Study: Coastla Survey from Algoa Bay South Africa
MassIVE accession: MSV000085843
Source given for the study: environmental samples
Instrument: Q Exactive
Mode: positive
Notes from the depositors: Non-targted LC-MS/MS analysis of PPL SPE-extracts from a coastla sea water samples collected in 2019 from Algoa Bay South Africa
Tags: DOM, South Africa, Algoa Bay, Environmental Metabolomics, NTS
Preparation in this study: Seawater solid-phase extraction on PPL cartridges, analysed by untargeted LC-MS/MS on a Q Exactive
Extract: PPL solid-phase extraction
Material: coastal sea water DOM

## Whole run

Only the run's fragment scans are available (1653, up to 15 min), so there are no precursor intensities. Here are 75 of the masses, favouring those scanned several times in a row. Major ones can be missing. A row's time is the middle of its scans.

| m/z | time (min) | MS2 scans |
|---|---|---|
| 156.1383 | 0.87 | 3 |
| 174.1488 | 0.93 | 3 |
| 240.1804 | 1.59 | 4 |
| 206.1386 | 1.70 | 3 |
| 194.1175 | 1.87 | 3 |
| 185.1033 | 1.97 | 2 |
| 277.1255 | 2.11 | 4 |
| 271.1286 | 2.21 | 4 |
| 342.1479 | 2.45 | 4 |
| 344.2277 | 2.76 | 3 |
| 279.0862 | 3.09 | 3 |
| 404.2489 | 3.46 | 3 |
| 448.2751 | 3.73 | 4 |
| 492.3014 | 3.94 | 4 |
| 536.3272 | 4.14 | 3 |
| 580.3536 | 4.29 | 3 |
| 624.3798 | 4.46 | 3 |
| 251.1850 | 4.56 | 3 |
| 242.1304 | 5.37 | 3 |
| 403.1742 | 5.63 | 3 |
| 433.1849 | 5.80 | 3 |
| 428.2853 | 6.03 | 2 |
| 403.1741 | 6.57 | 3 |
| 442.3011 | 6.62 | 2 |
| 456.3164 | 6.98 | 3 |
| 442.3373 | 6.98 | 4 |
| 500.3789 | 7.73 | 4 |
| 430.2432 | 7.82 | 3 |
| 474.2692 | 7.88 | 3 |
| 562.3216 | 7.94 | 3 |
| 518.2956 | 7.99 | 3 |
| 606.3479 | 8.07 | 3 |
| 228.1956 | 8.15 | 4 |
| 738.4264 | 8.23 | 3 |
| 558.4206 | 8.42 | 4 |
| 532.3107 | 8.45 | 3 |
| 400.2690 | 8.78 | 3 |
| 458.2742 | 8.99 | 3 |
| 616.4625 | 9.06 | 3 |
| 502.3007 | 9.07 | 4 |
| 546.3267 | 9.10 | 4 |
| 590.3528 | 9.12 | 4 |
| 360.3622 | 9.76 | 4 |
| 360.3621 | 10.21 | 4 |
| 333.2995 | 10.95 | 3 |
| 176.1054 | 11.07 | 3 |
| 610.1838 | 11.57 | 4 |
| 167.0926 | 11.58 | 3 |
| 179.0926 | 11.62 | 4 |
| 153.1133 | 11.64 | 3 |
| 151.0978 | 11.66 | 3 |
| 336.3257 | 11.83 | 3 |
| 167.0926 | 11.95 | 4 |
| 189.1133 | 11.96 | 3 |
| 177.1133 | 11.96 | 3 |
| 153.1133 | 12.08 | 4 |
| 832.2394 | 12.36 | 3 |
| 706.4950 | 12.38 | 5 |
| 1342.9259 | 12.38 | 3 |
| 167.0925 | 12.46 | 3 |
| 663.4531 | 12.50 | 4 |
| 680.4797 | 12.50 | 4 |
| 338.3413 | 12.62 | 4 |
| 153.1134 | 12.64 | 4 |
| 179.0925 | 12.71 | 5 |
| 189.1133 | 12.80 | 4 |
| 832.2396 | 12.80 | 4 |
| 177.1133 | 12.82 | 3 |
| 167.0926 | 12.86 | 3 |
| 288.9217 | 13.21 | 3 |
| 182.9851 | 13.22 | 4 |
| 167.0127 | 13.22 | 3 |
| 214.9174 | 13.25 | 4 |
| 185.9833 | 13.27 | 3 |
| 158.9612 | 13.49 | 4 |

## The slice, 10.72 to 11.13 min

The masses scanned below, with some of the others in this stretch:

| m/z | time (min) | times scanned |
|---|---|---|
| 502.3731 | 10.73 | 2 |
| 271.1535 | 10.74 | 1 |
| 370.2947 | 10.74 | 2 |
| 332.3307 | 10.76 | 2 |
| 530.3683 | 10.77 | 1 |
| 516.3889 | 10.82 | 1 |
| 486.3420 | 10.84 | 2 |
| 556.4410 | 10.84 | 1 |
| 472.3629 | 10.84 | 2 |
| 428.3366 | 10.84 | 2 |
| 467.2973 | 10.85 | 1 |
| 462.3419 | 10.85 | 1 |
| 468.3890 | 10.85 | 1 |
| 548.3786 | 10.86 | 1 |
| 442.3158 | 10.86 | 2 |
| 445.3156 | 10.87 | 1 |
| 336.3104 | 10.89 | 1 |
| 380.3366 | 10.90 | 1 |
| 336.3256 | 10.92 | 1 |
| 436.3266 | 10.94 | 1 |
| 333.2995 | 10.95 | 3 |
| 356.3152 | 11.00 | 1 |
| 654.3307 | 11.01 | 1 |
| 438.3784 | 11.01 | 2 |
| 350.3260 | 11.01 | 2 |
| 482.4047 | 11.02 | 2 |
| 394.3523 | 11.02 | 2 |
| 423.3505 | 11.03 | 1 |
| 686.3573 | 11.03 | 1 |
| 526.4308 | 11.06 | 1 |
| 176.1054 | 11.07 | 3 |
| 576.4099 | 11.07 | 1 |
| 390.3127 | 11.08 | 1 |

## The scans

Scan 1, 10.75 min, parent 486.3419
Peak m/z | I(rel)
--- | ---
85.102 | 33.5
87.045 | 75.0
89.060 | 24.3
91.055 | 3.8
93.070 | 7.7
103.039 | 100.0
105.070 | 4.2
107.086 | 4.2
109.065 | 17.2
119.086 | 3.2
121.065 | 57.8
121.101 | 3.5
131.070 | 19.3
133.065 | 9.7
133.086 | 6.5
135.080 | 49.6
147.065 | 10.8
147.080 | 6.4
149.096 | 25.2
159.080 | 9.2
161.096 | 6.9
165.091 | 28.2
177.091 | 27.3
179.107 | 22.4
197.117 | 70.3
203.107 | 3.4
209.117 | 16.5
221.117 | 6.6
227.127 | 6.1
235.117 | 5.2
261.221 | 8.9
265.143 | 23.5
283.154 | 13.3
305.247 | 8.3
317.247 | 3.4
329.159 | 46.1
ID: Likely formula C26H44O7 ([M+NH4]+, ion C26H48NO7+).
Annotated peaks: m/z 85.102 C6H13+; m/z 87.045 C4H7O2+; m/z 93.070 C7H9+; m/z 103.039 C4H7O3+; m/z 105.070 C8H9+; m/z 107.086 C8H11+; m/z 109.065 C7H9O+; m/z 121.065 C8H9O+; m/z 131.070 C6H11O3+; m/z 133.065 C9H9O+; m/z 135.080 C9H11O+; m/z 147.065 C6H11O4+; m/z 147.080 C10H11O+; m/z 149.096 C10H13O+; m/z 159.080 C11H11O+; m/z 161.096 C11H13O+; m/z 165.091 C10H13O2+; m/z 177.091 C11H13O2+; m/z 179.107 C11H15O2+; m/z 197.117 C11H17O3+; m/z 209.117 C12H17O3+; m/z 221.117 C13H17O3+; m/z 227.127 C12H19O4+; m/z 261.221 C18H29O+; m/z 265.143 C15H21O4+; m/z 283.154 C15H23O5+; m/z 305.247 C20H33O2+; m/z 329.159 C16H25O7+

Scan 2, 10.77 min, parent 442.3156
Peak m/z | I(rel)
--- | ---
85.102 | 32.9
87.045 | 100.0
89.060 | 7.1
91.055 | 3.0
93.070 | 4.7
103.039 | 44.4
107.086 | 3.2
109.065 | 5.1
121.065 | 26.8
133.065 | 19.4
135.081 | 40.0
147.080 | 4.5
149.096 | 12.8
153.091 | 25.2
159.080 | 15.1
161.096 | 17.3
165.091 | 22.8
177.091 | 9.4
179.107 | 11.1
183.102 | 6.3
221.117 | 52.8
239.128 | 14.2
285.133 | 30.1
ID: Likely formula C24H40O6 ([M+NH4]+, ion C24H44NO6+).
Annotated peaks: m/z 85.102 C6H13+; m/z 87.045 C4H7O2+; m/z 93.070 C7H9+; m/z 103.039 C4H7O3+; m/z 109.065 C7H9O+; m/z 121.065 C8H9O+; m/z 133.065 C9H9O+; m/z 135.081 C9H11O+; m/z 147.080 C10H11O+; m/z 149.096 C10H13O+; m/z 153.091 C9H13O2+; m/z 159.080 C11H11O+; m/z 161.096 C11H13O+; m/z 165.091 C10H13O2+; m/z 177.091 C11H13O2+; m/z 179.107 C11H15O2+; m/z 183.102 C10H15O3+; m/z 221.117 C13H17O3+; m/z 239.128 C13H19O4+; m/z 285.133 C14H21O6+

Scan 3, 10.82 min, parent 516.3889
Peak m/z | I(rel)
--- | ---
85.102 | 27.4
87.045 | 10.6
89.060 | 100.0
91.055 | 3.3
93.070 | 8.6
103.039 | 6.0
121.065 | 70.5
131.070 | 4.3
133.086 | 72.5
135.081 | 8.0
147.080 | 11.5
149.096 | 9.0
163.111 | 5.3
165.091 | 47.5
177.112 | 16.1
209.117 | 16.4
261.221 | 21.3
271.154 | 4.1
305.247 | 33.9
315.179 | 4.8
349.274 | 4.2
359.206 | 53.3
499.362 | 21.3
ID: [M+NH4]+ of C28H50O7; a weak lead is CCCCCCCCCCc1ccc(OCCOCCOCCOCCOCCOCCO)cc1 or something close to it. Class: Benzene and substituted derivatives.
Structure candidates for C28H50O7 [M+NH4]+, most likely first: CCCCCCCCCCc1ccc(OCCOCCOCCOCCOCCOCCO)cc1 (0.30); CCCCCCCC(C)(C)c1ccc(OCCOCCOCCOCCOCCOCCO)cc1 (in silico) (0.03); other (0.67)
Annotated peaks: m/z 85.102 C6H13+; m/z 87.045 C4H7O2+; m/z 93.070 C7H9+; m/z 103.039 C4H7O3+; m/z 121.065 C8H9O+; m/z 131.070 C6H11O3+; m/z 135.081 C9H11O+; m/z 147.080 C10H11O+; m/z 149.096 C10H13O+; m/z 163.111 C11H15O+; m/z 165.091 C10H13O2+; m/z 209.117 C12H17O3+; m/z 261.221 C18H29O+; m/z 271.154 C14H23O5+; m/z 359.206 C18H31O7+

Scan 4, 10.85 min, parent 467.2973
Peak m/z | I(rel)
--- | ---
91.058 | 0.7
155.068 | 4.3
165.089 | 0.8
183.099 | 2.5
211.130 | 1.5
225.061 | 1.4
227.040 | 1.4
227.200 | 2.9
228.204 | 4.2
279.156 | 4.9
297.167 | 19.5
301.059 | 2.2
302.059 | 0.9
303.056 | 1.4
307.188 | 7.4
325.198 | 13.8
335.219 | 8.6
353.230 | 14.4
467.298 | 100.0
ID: Best ion formula, uncertain: C24H44NaO7+.
Annotated peaks: m/z 155.068 C6H12NaO3+; m/z 165.089 C8H14NaO2+; m/z 183.099 C8H16NaO3+; m/z 211.130 C10H20NaO3+; m/z 227.200 C14H27O2+; m/z 279.156 C14H24NaO4+; m/z 297.167 C14H26NaO5+; m/z 307.188 C16H28NaO4+; m/z 325.198 C16H30NaO5+; m/z 335.219 C18H32NaO4+; m/z 353.230 C18H34NaO5+; m/z 467.298 C24H44NaO7+ (precursor)

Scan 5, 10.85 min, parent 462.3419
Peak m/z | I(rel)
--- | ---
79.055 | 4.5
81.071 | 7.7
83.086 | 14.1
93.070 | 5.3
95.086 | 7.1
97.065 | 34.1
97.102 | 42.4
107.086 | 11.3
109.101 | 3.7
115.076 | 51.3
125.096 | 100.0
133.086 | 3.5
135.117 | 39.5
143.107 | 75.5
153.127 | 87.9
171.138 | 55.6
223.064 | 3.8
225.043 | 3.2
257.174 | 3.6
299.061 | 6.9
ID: Best ion formula, uncertain: C24H48NO7+. Another ion of the same compound would help confirm this.
Annotated peaks: m/z 79.055 C6H7+; m/z 81.071 C6H9+; m/z 83.086 C6H11+; m/z 93.070 C7H9+; m/z 95.086 C7H11+; m/z 97.065 C6H9O+; m/z 97.102 C7H13+; m/z 107.086 C8H11+; m/z 115.076 C6H11O2+; m/z 125.096 C8H13O+; m/z 135.117 C10H15+; m/z 143.107 C8H15O2+; m/z 153.127 C10H17O+; m/z 171.138 C10H19O2+

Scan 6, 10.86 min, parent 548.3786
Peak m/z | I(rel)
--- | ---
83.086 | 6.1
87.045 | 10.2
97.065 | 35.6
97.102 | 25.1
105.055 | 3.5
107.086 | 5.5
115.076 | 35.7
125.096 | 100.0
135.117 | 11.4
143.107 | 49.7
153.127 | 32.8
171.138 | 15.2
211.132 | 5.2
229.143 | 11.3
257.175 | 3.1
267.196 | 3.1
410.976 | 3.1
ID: Best ion formula, uncertain: C28H54NO9+.
Structure candidates for C28H50O9 [M+NH4]+, most likely first: CCCCOC(=O)CCCCCOC(=O)CCCCCOC(=O)CCCCCOC(=O)CCCCCO (0.20); other (0.80)
Annotated peaks: m/z 83.086 C6H11+; m/z 87.045 C4H7O2+; m/z 97.065 C6H9O+; m/z 97.102 C7H13+; m/z 107.086 C8H11+; m/z 115.076 C6H11O2+; m/z 125.096 C8H13O+; m/z 135.117 C10H15+; m/z 143.107 C8H15O2+; m/z 153.127 C10H17O+; m/z 171.138 C10H19O2+; m/z 211.132 C12H19O3+

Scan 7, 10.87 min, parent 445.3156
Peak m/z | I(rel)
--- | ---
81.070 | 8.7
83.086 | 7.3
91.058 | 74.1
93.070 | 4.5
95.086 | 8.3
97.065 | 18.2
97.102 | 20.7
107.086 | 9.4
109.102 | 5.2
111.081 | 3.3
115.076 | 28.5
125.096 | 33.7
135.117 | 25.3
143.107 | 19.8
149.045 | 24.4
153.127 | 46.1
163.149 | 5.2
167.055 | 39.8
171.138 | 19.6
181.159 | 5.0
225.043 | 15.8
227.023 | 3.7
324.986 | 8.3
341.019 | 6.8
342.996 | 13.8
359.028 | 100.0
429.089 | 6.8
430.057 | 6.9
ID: Best ion formula, uncertain: C24H45O7+. Another ion of the same compound would help confirm this.
Annotated peaks: m/z 81.070 C6H9+; m/z 83.086 C6H11+; m/z 93.070 C7H9+; m/z 95.086 C7H11+; m/z 97.065 C6H9O+; m/z 97.102 C7H13+; m/z 107.086 C8H11+; m/z 109.102 C8H13+; m/z 115.076 C6H11O2+; m/z 125.096 C8H13O+; m/z 135.117 C10H15+; m/z 143.107 C8H15O2+; m/z 149.045 C5H9O5+; m/z 153.127 C10H17O+; m/z 163.149 C12H19+; m/z 167.055 C5H11O6+; m/z 171.138 C10H19O2+; m/z 181.159 C12H21O+

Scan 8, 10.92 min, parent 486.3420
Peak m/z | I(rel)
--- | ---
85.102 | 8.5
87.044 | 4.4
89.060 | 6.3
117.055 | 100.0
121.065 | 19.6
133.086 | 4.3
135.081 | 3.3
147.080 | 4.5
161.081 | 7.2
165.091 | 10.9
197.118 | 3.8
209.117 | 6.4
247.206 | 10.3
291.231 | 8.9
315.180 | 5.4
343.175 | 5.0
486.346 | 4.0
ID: [M+NH4]+ of C26H44O7; a weak lead is CCCCCCCCCc1ccc(OCCOCCOCCOCCOCC(=O)OC)cc1 or something close to it.
Annotated peaks: m/z 85.102 C6H13+; m/z 87.044 C4H7O2+; m/z 117.055 C5H9O3+; m/z 121.065 C8H9O+; m/z 147.080 C10H11O+; m/z 161.081 C7H13O4+; m/z 165.091 C10H13O2+; m/z 209.117 C12H17O3+; m/z 247.206 C17H27O+; m/z 315.180 C16H27O6+; m/z 343.175 C17H27O7+; m/z 486.346 C26H48NO7+ (precursor)

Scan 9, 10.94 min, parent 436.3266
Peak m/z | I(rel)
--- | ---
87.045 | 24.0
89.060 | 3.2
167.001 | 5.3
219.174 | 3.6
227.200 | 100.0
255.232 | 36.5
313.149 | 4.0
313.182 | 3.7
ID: Best ion formula, uncertain: C22H46NO7+.
Annotated peaks: m/z 87.045 C4H7O2+; m/z 227.200 C14H27O2+; m/z 255.232 C16H31O2+

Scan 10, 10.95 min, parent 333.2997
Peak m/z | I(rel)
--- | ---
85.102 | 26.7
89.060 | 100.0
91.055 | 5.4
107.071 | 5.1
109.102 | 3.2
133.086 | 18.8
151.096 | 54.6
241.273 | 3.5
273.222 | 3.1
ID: [M+H]+ of C19H40O4; a weak lead is 2-[2-(2-tridecoxyethoxy)ethoxy]ethanol, CCCCCCCCCCCCCOCCOCCOCCO or something close to it. Class: Organooxygen compounds.
Annotated peaks: m/z 85.102 C6H13+; m/z 91.055 C7H7+; m/z 107.071 C4H11O3+; m/z 151.096 C6H15O4+

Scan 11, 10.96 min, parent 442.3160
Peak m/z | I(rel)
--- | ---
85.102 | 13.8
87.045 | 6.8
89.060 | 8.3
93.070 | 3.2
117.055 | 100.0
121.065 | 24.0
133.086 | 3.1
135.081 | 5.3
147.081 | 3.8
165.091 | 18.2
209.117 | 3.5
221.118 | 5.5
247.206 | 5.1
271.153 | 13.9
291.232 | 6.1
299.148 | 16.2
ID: [M+NH4]+ of C24H40O6; a weak lead is CCCCCCCCCc1ccc(OCCOCCOCCOCC(=O)OC)cc1 or something close to it.
Structure candidates for C24H40O6 [M+NH4]+, most likely first: CCCCCCCCCc1ccc(OCCOCCOCCOCC(=O)OC)cc1 (0.17); other (0.83)
Annotated peaks: m/z 85.102 C6H13+; m/z 87.045 C4H7O2+; m/z 117.055 C5H9O3+; m/z 121.065 C8H9O+; m/z 135.081 C9H11O+; m/z 165.091 C10H13O2+; m/z 221.118 C13H17O3+; m/z 247.206 C17H27O+; m/z 291.232 C19H31O2+

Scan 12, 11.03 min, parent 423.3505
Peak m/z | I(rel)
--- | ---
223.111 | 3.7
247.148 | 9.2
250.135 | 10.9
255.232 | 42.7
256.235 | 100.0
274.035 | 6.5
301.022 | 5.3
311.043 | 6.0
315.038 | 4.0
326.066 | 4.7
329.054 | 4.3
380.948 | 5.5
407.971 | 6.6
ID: Best ion formula, uncertain: C22H48NO6+. The selected precursor is its M+1 isotope peak.

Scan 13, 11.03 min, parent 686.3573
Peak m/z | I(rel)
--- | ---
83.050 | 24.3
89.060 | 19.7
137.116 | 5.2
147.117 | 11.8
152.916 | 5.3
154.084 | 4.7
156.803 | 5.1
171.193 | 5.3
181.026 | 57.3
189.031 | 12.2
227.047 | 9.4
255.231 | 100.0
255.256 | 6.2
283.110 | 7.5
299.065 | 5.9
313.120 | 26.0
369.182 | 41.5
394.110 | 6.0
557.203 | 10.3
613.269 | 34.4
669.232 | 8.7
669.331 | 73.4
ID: Fragments with one fitting formula: 147.117 C11H15+, 89.060 C4H9O2+, 83.050 C5H7O+. No confident formula. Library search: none.

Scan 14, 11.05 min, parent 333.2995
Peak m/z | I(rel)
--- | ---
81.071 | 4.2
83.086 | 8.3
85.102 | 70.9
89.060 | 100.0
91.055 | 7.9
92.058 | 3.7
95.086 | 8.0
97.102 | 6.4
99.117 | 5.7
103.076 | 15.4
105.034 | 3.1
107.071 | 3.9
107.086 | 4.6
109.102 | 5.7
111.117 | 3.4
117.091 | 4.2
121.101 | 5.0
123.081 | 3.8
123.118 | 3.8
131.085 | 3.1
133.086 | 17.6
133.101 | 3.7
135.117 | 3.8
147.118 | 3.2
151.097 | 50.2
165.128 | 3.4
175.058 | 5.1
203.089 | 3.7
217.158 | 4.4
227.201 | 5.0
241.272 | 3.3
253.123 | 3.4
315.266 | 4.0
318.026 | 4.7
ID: [M+H]+ of C19H40O4; a weak lead is 2-[2-(2-tridecoxyethoxy)ethoxy]ethanol, CCCCCCCCCCCCCOCCOCCOCCO or something close to it. Class: Organooxygen compounds.
Annotated peaks: m/z 81.071 C6H9+; m/z 83.086 C6H11+; m/z 85.102 C6H13+; m/z 91.055 C7H7+; m/z 95.086 C7H11+; m/z 97.102 C7H13+; m/z 99.117 C7H15+; m/z 103.076 C5H11O2+; m/z 107.086 C8H11+; m/z 109.102 C8H13+; m/z 117.091 C6H13O2+; m/z 121.101 C9H13+; m/z 151.097 C6H15O4+

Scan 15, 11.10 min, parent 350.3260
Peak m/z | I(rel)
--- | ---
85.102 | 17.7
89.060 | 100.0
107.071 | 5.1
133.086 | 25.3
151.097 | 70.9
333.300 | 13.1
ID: Elutes with scan 10, and together they fit one molecule, C19H40O4, as [M+H]+ there and [M+NH4]+ here. [M+NH4]+ of C19H40O4; a weak lead is 2-[2-(2-tridecoxyethoxy)ethoxy]ethanol, CCCCCCCCCCCCCOCCOCCOCCO or something close to it. Class: Organooxygen compounds.
Annotated peaks: m/z 85.102 C6H13+; m/z 107.071 C4H11O3+; m/z 151.097 C6H15O4+; m/z 333.300 C19H41O4+

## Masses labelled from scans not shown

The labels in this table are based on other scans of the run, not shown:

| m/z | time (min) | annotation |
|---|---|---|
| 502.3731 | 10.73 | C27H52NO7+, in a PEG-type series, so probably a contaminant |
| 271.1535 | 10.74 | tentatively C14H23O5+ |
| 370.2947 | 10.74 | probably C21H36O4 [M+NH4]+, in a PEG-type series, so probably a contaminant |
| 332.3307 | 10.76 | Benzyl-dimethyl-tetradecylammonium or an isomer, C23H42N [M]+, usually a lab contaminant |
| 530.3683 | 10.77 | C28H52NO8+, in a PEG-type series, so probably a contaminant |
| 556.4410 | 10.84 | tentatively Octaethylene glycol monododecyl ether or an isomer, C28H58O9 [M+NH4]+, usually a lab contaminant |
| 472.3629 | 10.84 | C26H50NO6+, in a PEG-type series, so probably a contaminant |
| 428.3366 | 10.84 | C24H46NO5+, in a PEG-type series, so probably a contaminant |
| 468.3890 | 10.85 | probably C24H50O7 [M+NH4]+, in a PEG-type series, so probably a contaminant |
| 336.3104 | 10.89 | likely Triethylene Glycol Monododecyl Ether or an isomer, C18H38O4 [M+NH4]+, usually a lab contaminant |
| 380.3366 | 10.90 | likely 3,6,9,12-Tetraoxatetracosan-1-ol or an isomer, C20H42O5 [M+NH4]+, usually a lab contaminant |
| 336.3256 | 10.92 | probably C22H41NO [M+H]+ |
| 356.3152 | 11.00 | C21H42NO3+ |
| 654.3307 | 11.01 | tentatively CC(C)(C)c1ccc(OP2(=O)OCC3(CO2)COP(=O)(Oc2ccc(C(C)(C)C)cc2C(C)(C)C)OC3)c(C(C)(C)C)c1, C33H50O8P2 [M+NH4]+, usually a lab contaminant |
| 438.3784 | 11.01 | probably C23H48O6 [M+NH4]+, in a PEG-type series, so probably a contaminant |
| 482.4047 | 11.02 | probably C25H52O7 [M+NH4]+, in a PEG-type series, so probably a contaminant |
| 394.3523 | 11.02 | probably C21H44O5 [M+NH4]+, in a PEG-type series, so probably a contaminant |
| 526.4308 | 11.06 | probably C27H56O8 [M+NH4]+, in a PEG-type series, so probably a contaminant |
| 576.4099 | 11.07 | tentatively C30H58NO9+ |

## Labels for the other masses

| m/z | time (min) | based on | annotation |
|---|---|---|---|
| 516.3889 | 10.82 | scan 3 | tentatively CCCCCCCCCCc1ccc(OCCOCCOCCOCCOCCOCCO)cc1 or an isomer, C28H50O7 [M+NH4]+, usually a lab contaminant |
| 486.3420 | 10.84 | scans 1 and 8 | tentatively CCCCCCCCCc1ccc(OCCOCCOCCOCCOCC(=O)OC)cc1 or an isomer, C26H44O7 [M+NH4]+, usually a lab contaminant |
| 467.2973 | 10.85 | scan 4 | tentatively C24H44NaO7+ |
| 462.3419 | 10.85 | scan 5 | tentatively C24H48NO7+ |
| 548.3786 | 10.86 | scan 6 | tentatively C28H54NO9+ |
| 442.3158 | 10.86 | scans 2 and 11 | tentatively CCCCCCCCCc1ccc(OCCOCCOCCOCC(=O)OC)cc1 or an isomer, C24H40O6 [M+NH4]+, usually a lab contaminant |
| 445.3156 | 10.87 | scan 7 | tentatively C24H45O7+ |
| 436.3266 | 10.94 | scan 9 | tentatively C22H46NO7+ |
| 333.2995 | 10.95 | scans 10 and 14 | tentatively 2-[2-(2-tridecoxyethoxy)ethoxy]ethanol or an isomer, C19H40O4 [M+H]+, usually a lab contaminant |
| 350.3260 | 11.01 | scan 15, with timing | probably [M+NH4]+ of the molecule that gives 333.2995 (tentatively 2-[2-(2-tridecoxyethoxy)ethoxy]ethanol or an isomer), usually a lab contaminant |
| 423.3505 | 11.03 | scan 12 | perhaps an isotope peak of C22H48NO6+ |
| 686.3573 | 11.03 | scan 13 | unassigned |
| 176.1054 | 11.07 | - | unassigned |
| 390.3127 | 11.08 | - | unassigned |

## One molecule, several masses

- At 10.95 min, 2 masses probably come from one molecule, tentatively 2-[2-(2-tridecoxyethoxy)ethoxy]ethanol or an isomer (C19H40O4), usually a lab contaminant: 333.2995 [M+H]+ and 350.3260 [M+NH4]+.